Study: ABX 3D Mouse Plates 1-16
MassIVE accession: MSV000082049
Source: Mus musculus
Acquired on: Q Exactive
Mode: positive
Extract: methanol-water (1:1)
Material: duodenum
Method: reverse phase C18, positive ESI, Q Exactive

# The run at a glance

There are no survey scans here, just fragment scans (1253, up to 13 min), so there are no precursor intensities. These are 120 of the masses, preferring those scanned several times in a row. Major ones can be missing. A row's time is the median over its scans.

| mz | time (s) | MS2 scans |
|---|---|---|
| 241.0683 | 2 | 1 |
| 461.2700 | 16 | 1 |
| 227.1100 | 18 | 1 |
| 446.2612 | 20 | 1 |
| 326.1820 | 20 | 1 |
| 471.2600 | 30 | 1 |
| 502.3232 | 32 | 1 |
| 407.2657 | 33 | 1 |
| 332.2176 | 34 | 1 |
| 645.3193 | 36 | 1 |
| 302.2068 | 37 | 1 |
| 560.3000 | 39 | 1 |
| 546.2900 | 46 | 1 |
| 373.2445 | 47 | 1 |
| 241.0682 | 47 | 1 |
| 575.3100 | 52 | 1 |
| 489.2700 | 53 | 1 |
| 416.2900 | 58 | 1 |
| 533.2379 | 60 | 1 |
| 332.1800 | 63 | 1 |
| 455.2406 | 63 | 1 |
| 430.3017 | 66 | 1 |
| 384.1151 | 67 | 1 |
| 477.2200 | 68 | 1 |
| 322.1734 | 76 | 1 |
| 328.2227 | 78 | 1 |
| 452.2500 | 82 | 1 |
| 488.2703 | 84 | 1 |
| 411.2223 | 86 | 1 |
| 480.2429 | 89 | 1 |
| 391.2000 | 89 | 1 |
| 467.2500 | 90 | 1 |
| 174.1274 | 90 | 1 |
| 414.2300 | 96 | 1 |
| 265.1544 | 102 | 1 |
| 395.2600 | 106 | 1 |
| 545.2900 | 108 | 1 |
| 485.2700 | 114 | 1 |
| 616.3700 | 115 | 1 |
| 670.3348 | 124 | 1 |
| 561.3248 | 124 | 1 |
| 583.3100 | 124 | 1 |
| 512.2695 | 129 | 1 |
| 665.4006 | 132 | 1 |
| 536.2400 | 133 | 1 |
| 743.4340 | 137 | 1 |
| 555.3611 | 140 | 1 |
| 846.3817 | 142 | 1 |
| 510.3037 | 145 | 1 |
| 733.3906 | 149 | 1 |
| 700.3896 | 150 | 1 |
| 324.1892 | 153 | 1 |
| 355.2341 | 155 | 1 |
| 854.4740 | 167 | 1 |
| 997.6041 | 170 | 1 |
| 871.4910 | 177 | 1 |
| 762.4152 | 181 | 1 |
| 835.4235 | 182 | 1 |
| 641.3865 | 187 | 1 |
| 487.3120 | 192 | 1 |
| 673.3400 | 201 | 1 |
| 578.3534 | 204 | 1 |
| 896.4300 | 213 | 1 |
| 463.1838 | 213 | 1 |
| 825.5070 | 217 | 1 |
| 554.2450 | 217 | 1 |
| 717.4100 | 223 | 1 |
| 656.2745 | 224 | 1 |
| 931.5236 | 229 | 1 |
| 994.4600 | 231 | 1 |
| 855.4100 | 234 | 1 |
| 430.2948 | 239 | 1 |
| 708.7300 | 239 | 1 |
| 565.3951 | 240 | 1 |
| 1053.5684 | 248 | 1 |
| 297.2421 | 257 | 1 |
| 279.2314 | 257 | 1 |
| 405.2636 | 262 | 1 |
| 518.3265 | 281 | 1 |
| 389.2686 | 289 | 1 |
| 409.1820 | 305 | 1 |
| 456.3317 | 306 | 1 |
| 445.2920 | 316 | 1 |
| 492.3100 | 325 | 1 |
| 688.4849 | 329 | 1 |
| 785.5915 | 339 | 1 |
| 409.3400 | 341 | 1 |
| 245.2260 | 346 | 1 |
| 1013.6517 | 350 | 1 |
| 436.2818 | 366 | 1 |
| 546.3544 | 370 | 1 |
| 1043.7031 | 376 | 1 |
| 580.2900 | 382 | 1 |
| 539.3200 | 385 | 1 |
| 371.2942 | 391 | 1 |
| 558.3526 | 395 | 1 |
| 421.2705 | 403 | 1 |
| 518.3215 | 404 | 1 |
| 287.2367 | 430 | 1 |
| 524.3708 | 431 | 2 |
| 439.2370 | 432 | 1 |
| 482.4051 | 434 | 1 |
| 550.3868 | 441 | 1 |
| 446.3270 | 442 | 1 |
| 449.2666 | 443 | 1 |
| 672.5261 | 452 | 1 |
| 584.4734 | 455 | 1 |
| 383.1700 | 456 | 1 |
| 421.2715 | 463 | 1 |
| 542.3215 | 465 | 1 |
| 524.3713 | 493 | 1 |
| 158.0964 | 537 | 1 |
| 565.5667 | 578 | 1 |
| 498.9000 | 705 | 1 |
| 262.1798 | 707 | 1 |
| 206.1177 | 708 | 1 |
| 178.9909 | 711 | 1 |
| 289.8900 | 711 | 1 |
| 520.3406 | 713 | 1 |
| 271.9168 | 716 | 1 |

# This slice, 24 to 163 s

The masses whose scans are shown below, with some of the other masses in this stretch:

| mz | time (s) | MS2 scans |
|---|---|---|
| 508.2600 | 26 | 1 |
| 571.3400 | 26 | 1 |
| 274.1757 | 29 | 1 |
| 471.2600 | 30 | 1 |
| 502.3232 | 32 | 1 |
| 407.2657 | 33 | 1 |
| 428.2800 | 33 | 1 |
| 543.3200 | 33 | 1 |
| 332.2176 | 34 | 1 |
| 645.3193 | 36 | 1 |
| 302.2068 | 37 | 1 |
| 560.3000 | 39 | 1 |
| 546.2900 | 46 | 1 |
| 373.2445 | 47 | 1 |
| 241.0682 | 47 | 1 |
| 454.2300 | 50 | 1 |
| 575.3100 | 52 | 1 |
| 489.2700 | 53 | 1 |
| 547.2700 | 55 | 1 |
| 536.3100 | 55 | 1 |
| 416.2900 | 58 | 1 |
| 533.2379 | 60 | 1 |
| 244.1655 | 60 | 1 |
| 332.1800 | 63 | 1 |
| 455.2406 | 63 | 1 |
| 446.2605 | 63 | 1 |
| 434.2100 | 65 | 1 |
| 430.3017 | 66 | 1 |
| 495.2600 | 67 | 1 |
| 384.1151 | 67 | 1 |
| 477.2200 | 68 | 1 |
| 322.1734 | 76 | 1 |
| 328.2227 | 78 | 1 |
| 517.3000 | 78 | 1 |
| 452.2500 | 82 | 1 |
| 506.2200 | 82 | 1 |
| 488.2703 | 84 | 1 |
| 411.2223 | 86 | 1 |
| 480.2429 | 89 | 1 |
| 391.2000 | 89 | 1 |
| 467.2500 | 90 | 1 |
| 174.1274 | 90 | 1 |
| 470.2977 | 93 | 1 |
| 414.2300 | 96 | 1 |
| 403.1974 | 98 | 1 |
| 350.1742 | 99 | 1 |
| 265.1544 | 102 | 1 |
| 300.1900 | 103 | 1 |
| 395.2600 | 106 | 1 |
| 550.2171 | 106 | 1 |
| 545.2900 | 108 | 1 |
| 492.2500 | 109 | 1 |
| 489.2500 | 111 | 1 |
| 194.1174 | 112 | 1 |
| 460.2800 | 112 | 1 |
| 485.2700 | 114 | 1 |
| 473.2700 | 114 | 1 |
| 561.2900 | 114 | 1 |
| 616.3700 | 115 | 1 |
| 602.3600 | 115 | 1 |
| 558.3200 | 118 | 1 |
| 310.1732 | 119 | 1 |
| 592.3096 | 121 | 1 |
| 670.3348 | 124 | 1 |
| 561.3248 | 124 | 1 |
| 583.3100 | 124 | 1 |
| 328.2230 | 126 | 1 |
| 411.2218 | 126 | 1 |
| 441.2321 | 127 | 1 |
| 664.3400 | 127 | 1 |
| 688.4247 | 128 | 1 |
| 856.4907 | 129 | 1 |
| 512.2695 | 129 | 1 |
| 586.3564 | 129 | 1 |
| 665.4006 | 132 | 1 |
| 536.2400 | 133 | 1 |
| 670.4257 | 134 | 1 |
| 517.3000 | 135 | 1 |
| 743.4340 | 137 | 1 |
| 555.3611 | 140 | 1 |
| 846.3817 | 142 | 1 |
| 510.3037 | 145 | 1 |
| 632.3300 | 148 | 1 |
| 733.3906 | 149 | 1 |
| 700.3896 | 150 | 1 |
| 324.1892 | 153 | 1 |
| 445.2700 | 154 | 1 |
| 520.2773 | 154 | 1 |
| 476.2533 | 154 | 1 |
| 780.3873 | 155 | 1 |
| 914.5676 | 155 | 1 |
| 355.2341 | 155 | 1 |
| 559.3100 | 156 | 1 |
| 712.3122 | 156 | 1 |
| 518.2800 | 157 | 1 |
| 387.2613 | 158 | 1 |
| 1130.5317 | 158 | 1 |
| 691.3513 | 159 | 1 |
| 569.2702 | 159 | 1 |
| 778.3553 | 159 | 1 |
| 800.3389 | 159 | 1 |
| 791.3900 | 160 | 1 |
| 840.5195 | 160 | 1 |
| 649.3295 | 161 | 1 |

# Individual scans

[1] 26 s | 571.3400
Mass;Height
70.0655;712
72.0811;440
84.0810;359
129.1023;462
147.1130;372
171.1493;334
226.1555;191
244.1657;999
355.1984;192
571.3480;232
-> By mass alone: 171.1493 C9H19N2O+, 147.1130 C6H15N2O2+, 84.0810 C5H10N+, 72.0811 C4H10N+, 70.0655 C4H8N+.

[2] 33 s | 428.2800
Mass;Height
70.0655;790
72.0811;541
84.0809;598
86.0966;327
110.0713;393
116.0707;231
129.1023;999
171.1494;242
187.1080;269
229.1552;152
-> By mass alone: 171.1494 C9H19N2O+, 116.0707 C5H10NO2+, 110.0713 C5H8N3+, 86.0966 C5H12N+, 84.0809 C5H10N+, 72.0811 C4H10N+, 70.0655 C4H8N+.

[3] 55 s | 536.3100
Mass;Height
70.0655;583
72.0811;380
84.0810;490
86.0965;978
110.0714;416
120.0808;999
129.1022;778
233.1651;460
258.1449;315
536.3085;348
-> By mass alone: 120.0808 C8H10N+, 110.0714 C5H8N3+, 86.0965 C5H12N+, 84.0810 C5H10N+, 72.0811 C4H10N+, 70.0655 C4H8N+.

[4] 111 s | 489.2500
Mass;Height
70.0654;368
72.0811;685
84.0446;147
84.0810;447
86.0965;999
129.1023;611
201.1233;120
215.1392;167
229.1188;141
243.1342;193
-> By mass alone: 86.0965 C5H12N+, 84.0810 C5H10N+, 84.0446 C4H6NO+, 72.0811 C4H10N+, 70.0654 C4H8N+.

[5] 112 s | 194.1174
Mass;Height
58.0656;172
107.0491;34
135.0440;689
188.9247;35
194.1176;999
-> Tentatively (4-carboxyphenyl)methyl-trimethylazanium, C[N+](C)(C)Cc1ccc(C(=O)O)cc1 (C11H16NO2, [M]+). (p = 0.58).
Ranked candidates for C11H16NO2 [M]+: 0.58 (4-carboxyphenyl)methyl-trimethylazanium, C[N+](C)(C)Cc1ccc(C(=O)O)cc1 | 0.06 (3-carboxyphenyl)methyl-trimethylazanium, C[N+](C)(C)Cc1cccc(C(=O)O)c1 | 0.36 not listed
Assigned peaks: 194.1176 C11H16NO2+ precursor | 135.0440 C8H7O2+ (loss of C3H9N) | 107.0491 C7H7O+ (loss of C4H9NO) | 58.0656 C3H8N+

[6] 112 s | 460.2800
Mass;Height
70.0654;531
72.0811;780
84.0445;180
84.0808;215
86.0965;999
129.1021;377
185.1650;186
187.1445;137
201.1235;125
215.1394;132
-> Candidate ion formulas, none certain: C25H38N3O5+, score 0.51. The first would be C25H37N3O5 as [M+H]+. Assuming C25H38N3O5+: peaks explained: 215.1394 C10H19N2O3+, 201.1235 C9H17N2O3+, 187.1445 C9H19N2O2+, 185.1650 C10H21N2O+, 86.0965 C5H12N+, 84.0808 C5H10N+, 84.0445 C4H6NO+, 72.0811 C4H10N+, 70.0654 C4H8N+.

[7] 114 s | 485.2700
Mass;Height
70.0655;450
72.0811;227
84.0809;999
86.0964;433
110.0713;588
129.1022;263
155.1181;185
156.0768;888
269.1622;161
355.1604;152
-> By mass alone: 156.0768 C6H10N3O2+, 155.1181 C8H15N2O+, 110.0713 C5H8N3+, 86.0964 C5H12N+, 84.0809 C5H10N+, 72.0811 C4H10N+, 70.0655 C4H8N+. Candidate ion formulas, none certain: C21H37N6O7+, score 0.11.

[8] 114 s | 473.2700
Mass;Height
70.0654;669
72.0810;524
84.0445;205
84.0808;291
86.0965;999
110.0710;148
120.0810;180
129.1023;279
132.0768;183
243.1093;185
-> Likely formula C20H36N6O7 ([M+H]+, ion C20H37N6O7+). (p = 0.85). Likely class: Polypeptides. A better scan would help confirm this.
Assigned peaks: 243.1093 C9H15N4O4+ | 132.0768 C4H10N3O2+ | 120.0810 C8H10N+ | 110.0710 C5H8N3+ | 86.0965 C5H12N+ | 84.0808 C5H10N+ | 84.0445 C4H6NO+ | 72.0810 C4H10N+ | 70.0654 C4H8N+

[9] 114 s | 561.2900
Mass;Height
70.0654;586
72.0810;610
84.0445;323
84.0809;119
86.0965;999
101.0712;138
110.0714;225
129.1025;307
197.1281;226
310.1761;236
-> By mass alone: 110.0714 C5H8N3+, 101.0712 C4H9N2O+, 86.0965 C5H12N+, 84.0809 C5H10N+, 84.0445 C4H6NO+, 72.0810 C4H10N+, 70.0654 C4H8N+.

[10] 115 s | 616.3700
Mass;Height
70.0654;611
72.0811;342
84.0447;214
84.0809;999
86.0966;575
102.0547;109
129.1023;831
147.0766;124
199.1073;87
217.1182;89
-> Best ion formula, uncertain: C27H50N7O9+. (p = 0.59).
Assigned peaks: 217.1182 C9H17N2O4+ | 199.1073 C9H15N2O3+ | 147.0766 C5H11N2O3+ | 102.0547 C4H8NO2+ | 86.0966 C5H12N+ | 84.0809 C5H10N+ | 84.0447 C4H6NO+ | 72.0811 C4H10N+ | 70.0654 C4H8N+

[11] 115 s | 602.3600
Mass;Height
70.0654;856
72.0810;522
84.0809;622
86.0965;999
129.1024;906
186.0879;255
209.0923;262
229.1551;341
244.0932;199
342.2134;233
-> By mass alone: 86.0965 C5H12N+, 84.0809 C5H10N+, 72.0810 C4H10N+, 70.0654 C4H8N+.

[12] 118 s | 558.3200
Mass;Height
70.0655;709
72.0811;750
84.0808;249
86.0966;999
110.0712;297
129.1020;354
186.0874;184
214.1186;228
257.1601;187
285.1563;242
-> By mass alone: 110.0712 C5H8N3+, 86.0966 C5H12N+, 84.0808 C5H10N+, 72.0811 C4H10N+, 70.0655 C4H8N+.

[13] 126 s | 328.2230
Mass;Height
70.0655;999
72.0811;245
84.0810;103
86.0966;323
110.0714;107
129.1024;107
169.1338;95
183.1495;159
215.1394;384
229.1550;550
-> Likely formula C16H29N3O4 ([M+H]+, ion C16H30N3O4+). (p = 0.98).
Ranked candidates for C16H29N3O4 [M+H]+: 0.28 Ile-Pro-Val, CCC(C)C(N)C(=O)N1CCCC1C(=O)NC(C(=O)O)C(C)C | 0.10 Leu-Pro-Val, CC(C)CC(N)C(=O)N1CCCC1C(=O)NC(C(=O)O)C(C)C | 0.03 CCC(C)C(NC(=O)C1CCCN1C(=O)C(N)C(C)C)C(=O)O | 0.59 not listed
Assigned peaks: 229.1550 C11H21N2O3+ (loss of C5H9NO) | 215.1394 C10H19N2O3+ | 183.1495 C10H19N2O+ | 169.1338 C9H17N2O+ | 110.0714 C5H8N3+ | 86.0966 C5H12N+ | 84.0810 C5H10N+ | 72.0811 C4H10N+ | 70.0655 C4H8N+

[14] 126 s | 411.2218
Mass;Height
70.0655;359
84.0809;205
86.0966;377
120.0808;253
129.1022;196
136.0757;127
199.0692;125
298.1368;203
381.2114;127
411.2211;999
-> Precursor loses CH2O to 381.2114. By mass alone: 136.0757 C8H10NO+, 120.0808 C8H10N+, 86.0966 C5H12N+, 84.0809 C5H10N+, 70.0655 C4H8N+.

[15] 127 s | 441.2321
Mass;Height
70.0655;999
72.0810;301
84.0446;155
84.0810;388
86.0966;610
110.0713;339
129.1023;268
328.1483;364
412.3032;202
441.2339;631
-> Best ion formula, uncertain: C18H34N4NaO7+. (p = 0.51).
Assigned peaks: 441.2339 C18H34N4NaO7+ precursor | 328.1483 C12H23N3NaO6+ | 110.0713 C5H8N3+ | 86.0966 C5H12N+ | 84.0810 C5H10N+ | 84.0446 C4H6NO+ | 72.0810 C4H10N+ | 70.0655 C4H8N+

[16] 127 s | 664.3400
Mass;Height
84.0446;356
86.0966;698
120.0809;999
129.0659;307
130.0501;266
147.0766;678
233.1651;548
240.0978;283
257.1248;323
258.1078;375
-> By mass alone: 147.0766 C5H11N2O3+, 130.0501 C5H8NO3+, 129.0659 C5H9N2O2+, 120.0809 C8H10N+, 86.0966 C5H12N+, 84.0446 C4H6NO+. Candidate ion formulas, none certain: C28H50N5O13+, score 0.11.

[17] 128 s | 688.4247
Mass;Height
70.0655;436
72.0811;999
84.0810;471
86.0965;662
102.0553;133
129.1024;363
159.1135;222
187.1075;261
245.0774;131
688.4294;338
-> Best ion formula, uncertain: C31H58N7O10+. (p = 0.67).
Assigned peaks: 688.4294 C31H58N7O10+ precursor | 187.1075 C8H15N2O3+ | 159.1135 C7H15N2O2+ | 102.0553 C4H8NO2+ | 86.0965 C5H12N+ | 84.0810 C5H10N+ | 72.0811 C4H10N+ | 70.0655 C4H8N+

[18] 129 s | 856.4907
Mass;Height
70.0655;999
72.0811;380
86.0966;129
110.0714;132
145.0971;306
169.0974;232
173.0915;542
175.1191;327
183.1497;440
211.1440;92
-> Likely formula C37H65N11O12 ([M+H]+, ion C37H66N11O12+). (p = 0.73).
Assigned peaks: 211.1440 C11H19N2O2+ | 183.1497 C10H19N2O+ | 175.1191 C6H15N4O2+ | 173.0915 C7H13N2O3+ | 169.0974 C8H13N2O2+ | 145.0971 C6H13N2O2+ | 110.0714 C5H8N3+ | 86.0966 C5H12N+ | 72.0811 C4H10N+ | 70.0655 C4H8N+

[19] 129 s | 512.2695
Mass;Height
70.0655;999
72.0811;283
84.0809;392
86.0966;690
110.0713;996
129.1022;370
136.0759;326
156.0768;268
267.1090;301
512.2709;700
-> Best ion formula, uncertain: C21H39N5NaO8+. (p = 0.69).
Assigned peaks: 512.2709 C21H39N5NaO8+ precursor | 267.1090 C11H15N4O4+ | 156.0768 C6H10N3O2+ | 136.0759 C8H10NO+ | 110.0713 C5H8N3+ | 86.0966 C5H12N+ | 84.0809 C5H10N+ | 72.0811 C4H10N+ | 70.0655 C4H8N+

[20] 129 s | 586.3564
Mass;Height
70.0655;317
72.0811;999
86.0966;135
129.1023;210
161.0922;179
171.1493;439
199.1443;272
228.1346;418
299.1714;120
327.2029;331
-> Likely formula C26H47N7O8 ([M+H]+, ion C26H48N7O8+). (p = 0.71).
Assigned peaks: 228.1346 C10H18N3O3+ | 199.1443 C10H19N2O2+ | 171.1493 C9H19N2O+ | 161.0922 C6H13N2O3+ | 86.0966 C5H12N+ | 72.0811 C4H10N+ | 70.0655 C4H8N+

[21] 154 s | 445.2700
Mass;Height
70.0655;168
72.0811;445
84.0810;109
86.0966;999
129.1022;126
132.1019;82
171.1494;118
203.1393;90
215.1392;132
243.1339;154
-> Candidate ion formulas, none certain: C25H37N2O5+, score 0.62. Assuming C25H37N2O5+: assigned ions: 243.1339 C11H19N2O4+, 215.1392 C10H19N2O3+, 203.1393 C9H19N2O3+, 171.1494 C9H19N2O+, 132.1019 C6H14NO2+, 86.0966 C5H12N+, 84.0810 C5H10N+, 72.0811 C4H10N+, 70.0655 C4H8N+.

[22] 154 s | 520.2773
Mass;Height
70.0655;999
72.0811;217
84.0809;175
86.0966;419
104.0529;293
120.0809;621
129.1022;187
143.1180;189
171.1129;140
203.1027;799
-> Likely formula C25H37N5O7 ([M+H]+, ion C25H38N5O7+). (p = 0.75).
Assigned peaks: 203.1027 C8H15N2O4+ | 171.1129 C8H15N2O2+ | 143.1180 C7H15N2O+ | 120.0809 C8H10N+ | 86.0966 C5H12N+ | 84.0809 C5H10N+ | 72.0811 C4H10N+ | 70.0655 C4H8N+

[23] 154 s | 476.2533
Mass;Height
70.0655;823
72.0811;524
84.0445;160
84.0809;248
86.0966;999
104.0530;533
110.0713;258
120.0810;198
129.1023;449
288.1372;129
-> Best ion formula, uncertain: C20H38N5O6S+. (p = 0.55).
Assigned peaks: 288.1372 C12H22N3O3S+ | 120.0810 C8H10N+ | 110.0713 C5H8N3+ | 104.0530 C4H10NS+ | 86.0966 C5H12N+ | 84.0809 C5H10N+ | 84.0445 C4H6NO+ | 72.0811 C4H10N+ | 70.0655 C4H8N+

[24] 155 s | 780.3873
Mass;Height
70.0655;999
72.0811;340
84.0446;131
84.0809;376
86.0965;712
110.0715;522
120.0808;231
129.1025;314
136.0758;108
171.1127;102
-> Best ion formula, uncertain: C32H55N9NaO12+. This ion alone may not settle the call. (p = 0.73).
Assigned peaks: 171.1127 C8H15N2O2+ | 136.0758 C8H10NO+ | 120.0808 C8H10N+ | 110.0715 C5H8N3+ | 86.0965 C5H12N+ | 84.0809 C5H10N+ | 84.0446 C4H6NO+ | 72.0811 C4H10N+ | 70.0655 C4H8N+

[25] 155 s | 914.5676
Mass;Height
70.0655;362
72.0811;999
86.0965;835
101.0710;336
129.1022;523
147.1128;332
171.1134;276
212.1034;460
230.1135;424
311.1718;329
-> Best ion formula, uncertain: C41H76N11O12+. (p = 0.69).
Assigned peaks: 230.1135 C9H16N3O4+ | 212.1034 C9H14N3O3+ | 171.1134 C8H15N2O2+ | 147.1128 C6H15N2O2+ | 101.0710 C4H9N2O+ | 86.0965 C5H12N+ | 72.0811 C4H10N+ | 70.0655 C4H8N+

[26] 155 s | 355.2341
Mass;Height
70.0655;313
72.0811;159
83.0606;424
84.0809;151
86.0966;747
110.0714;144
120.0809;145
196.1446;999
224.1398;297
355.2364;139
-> Best ion formula, uncertain: C17H31N4O4+. This ion alone may not settle the call. (p = 0.50).
Assigned peaks: 355.2364 C17H31N4O4+ precursor | 224.1398 C11H18N3O2+ | 196.1446 C10H18N3O+ | 120.0809 C8H10N+ | 110.0714 C5H8N3+ | 86.0966 C5H12N+ | 84.0809 C5H10N+ | 83.0606 C4H7N2+ | 72.0811 C4H10N+ | 70.0655 C4H8N+

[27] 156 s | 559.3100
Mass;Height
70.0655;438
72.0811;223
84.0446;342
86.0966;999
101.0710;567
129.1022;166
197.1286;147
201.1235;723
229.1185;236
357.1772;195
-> Likely formula C24H42N6O9 ([M+H]+, ion C24H43N6O9+). (p = 0.80).
Ranked candidates for C24H42N6O9 [M+H]+: 0.10 CC(C)CC(NC(=O)C(N)CC(=O)O)C(=O)NC(CCC(N)=O)C(=O)NC(CC(C)C)C(=O)NC(C)C(=O)O (in silico) | 0.90 not listed
Assigned peaks: 357.1772 C15H25N4O6+ | 229.1185 C10H17N2O4+ | 201.1235 C9H17N2O3+ | 197.1286 C10H17N2O2+ | 101.0710 C4H9N2O+ | 86.0966 C5H12N+ | 84.0446 C4H6NO+ | 72.0811 C4H10N+ | 70.0655 C4H8N+

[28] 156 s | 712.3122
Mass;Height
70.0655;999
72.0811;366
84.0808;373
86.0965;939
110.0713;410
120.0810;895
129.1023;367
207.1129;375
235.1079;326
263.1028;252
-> By mass alone: 120.0810 C8H10N+, 110.0713 C5H8N3+, 86.0965 C5H12N+, 84.0808 C5H10N+, 72.0811 C4H10N+, 70.0655 C4H8N+. Candidate ion formulas, none certain: C29H50N3O17+, score 0.43.

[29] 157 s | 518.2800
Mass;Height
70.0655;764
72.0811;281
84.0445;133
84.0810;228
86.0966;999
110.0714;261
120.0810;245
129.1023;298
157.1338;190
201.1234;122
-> Best ion formula, uncertain: C22H40N5O9+. A better scan would help confirm this. (p = 0.85).
Assigned peaks: 201.1234 C9H17N2O3+ | 157.1338 C8H17N2O+ | 120.0810 C8H10N+ | 110.0714 C5H8N3+ | 86.0966 C5H12N+ | 84.0810 C5H10N+ | 84.0445 C4H6NO+ | 72.0811 C4H10N+ | 70.0655 C4H8N+

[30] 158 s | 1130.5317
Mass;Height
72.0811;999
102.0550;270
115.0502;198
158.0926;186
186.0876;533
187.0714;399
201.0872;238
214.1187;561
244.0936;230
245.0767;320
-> By mass alone: 158.0926 C6H12N3O2+, 115.0502 C4H7N2O2+, 102.0550 C4H8NO2+, 72.0811 C4H10N+.

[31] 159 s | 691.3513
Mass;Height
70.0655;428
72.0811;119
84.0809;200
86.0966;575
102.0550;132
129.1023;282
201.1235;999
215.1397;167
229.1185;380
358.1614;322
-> Likely formula C29H50N6O13 ([M+H]+, ion C29H51N6O13+). (p = 0.82).
Assigned peaks: 358.1614 C15H24N3O7+ | 229.1185 C10H17N2O4+ | 215.1397 C10H19N2O3+ | 201.1235 C9H17N2O3+ | 102.0550 C4H8NO2+ | 86.0966 C5H12N+ | 84.0809 C5H10N+ | 72.0811 C4H10N+ | 70.0655 C4H8N+

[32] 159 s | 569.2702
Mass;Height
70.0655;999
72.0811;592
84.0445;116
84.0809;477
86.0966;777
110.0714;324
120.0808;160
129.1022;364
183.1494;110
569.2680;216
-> Likely formula C26H38N6O7 ([M+Na]+, ion C26H38N6NaO7+). This ion alone may not settle the call. (p = 0.82).
Assigned peaks: 569.2680 C26H38N6NaO7+ precursor | 183.1494 C10H19N2O+ | 120.0808 C8H10N+ | 110.0714 C5H8N3+ | 86.0966 C5H12N+ | 84.0809 C5H10N+ | 84.0445 C4H6NO+ | 72.0811 C4H10N+ | 70.0655 C4H8N+

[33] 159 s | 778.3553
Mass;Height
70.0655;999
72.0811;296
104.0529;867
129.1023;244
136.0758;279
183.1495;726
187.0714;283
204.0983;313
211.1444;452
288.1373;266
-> By mass alone: 136.0758 C8H10NO+, 72.0811 C4H10N+, 70.0655 C4H8N+.

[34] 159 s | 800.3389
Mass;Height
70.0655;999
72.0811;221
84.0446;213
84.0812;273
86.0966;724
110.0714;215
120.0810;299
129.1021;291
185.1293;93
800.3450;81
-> By mass alone: 120.0810 C8H10N+, 110.0714 C5H8N3+, 86.0966 C5H12N+, 84.0812 C5H10N+, 84.0446 C4H6NO+, 72.0811 C4H10N+, 70.0655 C4H8N+.

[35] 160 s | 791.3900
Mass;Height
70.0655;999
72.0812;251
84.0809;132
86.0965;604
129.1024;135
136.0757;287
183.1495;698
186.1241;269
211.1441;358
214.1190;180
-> Likely formula C36H54N8O12 ([M+H]+, ion C36H55N8O12+). (p = 0.81).
Assigned peaks: 214.1190 C9H16N3O3+ | 211.1441 C11H19N2O2+ | 186.1241 C8H16N3O2+ | 183.1495 C10H19N2O+ | 136.0757 C8H10NO+ | 86.0965 C5H12N+ | 84.0809 C5H10N+ | 72.0812 C4H10N+ | 70.0655 C4H8N+

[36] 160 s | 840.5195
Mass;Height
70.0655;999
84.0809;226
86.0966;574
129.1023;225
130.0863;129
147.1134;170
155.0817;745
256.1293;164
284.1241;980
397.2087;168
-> Likely formula C39H69N9O11 ([M+H]+, ion C39H70N9O11+). (p = 0.75).
Assigned peaks: 284.1241 C12H18N3O5+ | 256.1293 C11H18N3O4+ | 155.0817 C7H11N2O2+ | 147.1134 C6H15N2O2+ | 130.0863 C6H12NO2+ | 86.0966 C5H12N+ | 84.0809 C5H10N+ | 70.0655 C4H8N+

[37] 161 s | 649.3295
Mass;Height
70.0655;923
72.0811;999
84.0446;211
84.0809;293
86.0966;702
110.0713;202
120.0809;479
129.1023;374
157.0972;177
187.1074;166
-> Likely formula C29H44N8O9 ([M+H]+, ion C29H45N8O9+). (p = 0.82).
Assigned peaks: 187.1074 C8H15N2O3+ | 157.0972 C7H13N2O2+ | 120.0809 C8H10N+ | 110.0713 C5H8N3+ | 86.0966 C5H12N+ | 84.0809 C5H10N+ | 84.0446 C4H6NO+ | 72.0811 C4H10N+ | 70.0655 C4H8N+

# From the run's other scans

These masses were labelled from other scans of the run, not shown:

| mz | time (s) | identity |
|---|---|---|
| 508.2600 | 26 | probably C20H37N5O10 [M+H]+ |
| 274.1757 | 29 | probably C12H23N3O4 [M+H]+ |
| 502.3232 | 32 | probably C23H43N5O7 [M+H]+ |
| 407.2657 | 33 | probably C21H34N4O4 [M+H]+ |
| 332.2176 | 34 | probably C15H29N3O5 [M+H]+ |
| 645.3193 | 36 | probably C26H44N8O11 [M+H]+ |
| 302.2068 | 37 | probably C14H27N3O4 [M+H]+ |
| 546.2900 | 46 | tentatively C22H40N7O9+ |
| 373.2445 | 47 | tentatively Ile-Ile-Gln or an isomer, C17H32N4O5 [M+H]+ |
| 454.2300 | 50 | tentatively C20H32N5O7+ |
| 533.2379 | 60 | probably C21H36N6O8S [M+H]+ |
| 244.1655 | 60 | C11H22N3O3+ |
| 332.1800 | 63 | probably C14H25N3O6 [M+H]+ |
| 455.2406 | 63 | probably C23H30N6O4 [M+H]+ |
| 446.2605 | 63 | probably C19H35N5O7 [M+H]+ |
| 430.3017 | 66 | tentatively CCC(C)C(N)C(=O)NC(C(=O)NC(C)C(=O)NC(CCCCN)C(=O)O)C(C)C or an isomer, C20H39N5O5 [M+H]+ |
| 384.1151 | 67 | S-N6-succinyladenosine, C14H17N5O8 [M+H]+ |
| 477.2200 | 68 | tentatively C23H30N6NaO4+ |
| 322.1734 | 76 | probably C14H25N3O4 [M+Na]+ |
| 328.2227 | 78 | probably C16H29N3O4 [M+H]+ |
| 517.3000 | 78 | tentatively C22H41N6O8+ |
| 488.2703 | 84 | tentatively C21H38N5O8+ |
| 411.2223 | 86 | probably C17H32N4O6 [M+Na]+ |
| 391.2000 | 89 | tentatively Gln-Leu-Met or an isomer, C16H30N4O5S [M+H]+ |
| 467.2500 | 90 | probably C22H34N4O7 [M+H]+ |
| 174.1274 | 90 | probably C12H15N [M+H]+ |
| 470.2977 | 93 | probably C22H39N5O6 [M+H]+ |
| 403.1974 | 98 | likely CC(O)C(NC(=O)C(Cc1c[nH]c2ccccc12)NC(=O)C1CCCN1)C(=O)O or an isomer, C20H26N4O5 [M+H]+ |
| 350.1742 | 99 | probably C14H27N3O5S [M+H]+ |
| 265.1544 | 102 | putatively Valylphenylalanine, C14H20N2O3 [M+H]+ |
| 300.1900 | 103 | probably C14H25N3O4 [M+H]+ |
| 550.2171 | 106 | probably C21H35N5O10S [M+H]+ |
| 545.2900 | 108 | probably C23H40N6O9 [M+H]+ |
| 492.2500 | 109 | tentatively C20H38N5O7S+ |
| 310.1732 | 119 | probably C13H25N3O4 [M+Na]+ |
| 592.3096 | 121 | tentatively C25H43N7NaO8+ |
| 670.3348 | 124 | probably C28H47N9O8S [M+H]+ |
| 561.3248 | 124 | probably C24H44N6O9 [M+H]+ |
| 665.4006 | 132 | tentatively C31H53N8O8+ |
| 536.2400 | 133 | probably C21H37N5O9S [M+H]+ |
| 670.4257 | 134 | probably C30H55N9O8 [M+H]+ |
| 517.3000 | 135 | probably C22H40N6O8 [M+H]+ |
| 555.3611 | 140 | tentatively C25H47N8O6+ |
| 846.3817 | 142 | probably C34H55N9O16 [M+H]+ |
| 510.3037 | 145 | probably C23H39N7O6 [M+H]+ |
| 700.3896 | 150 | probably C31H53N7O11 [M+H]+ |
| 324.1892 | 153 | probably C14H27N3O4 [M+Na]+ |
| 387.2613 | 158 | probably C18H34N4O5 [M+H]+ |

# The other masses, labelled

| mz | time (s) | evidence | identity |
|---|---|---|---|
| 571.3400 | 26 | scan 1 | unlabelled |
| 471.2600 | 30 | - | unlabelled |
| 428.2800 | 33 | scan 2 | unlabelled |
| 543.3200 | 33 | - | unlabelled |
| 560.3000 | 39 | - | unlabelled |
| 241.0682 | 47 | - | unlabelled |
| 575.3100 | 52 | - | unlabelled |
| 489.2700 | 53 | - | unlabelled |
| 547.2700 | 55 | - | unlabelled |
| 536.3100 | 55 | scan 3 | unlabelled |
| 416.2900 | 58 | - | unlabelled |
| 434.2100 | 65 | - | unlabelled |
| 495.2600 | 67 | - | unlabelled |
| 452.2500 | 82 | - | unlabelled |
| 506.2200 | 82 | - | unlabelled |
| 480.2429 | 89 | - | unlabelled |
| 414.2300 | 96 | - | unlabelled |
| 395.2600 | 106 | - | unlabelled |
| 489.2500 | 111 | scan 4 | unlabelled |
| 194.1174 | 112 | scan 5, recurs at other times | tentatively (4-carboxyphenyl)methyl-trimethylazanium, C11H16NO2 [M]+, usually a lab contaminant (perhaps background, or a peak's tail) |
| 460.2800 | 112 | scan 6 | unlabelled |
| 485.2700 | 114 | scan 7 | unlabelled |
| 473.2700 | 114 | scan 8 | probably C20H36N6O7 [M+H]+ |
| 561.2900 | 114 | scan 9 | unlabelled |
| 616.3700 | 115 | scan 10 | tentatively C27H50N7O9+ |
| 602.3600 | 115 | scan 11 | unlabelled |
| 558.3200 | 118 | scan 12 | unlabelled |
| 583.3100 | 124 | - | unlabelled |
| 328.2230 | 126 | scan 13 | probably C16H29N3O4 [M+H]+ |
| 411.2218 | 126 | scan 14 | unlabelled |
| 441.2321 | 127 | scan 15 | tentatively C18H34N4NaO7+ |
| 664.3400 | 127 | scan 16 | unlabelled |
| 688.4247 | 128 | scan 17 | tentatively C31H58N7O10+ |
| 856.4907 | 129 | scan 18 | probably C37H65N11O12 [M+H]+ |
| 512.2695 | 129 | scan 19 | tentatively C21H39N5NaO8+ |
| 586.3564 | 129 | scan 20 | probably C26H47N7O8 [M+H]+ |
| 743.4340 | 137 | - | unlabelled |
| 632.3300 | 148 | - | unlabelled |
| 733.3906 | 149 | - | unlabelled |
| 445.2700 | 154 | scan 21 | unlabelled |
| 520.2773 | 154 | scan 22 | probably C25H37N5O7 [M+H]+ |
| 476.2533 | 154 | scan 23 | tentatively C20H38N5O6S+ |
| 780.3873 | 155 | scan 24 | tentatively C32H55N9NaO12+ |
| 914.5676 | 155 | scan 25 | tentatively C41H76N11O12+ |
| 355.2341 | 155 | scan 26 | tentatively C17H31N4O4+ |
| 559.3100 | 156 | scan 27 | probably C24H42N6O9 [M+H]+ |
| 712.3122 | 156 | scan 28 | unlabelled |
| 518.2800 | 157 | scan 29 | tentatively C22H40N5O9+ |
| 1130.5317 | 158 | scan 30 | unlabelled |
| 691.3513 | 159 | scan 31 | probably C29H50N6O13 [M+H]+ |
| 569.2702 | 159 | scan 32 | probably C26H38N6O7 [M+Na]+ |
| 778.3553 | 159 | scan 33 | unlabelled |
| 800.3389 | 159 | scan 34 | unlabelled |
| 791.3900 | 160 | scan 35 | probably C36H54N8O12 [M+H]+ |
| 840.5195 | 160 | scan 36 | probably C39H69N9O11 [M+H]+ |
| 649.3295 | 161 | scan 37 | probably C29H44N8O9 [M+H]+ |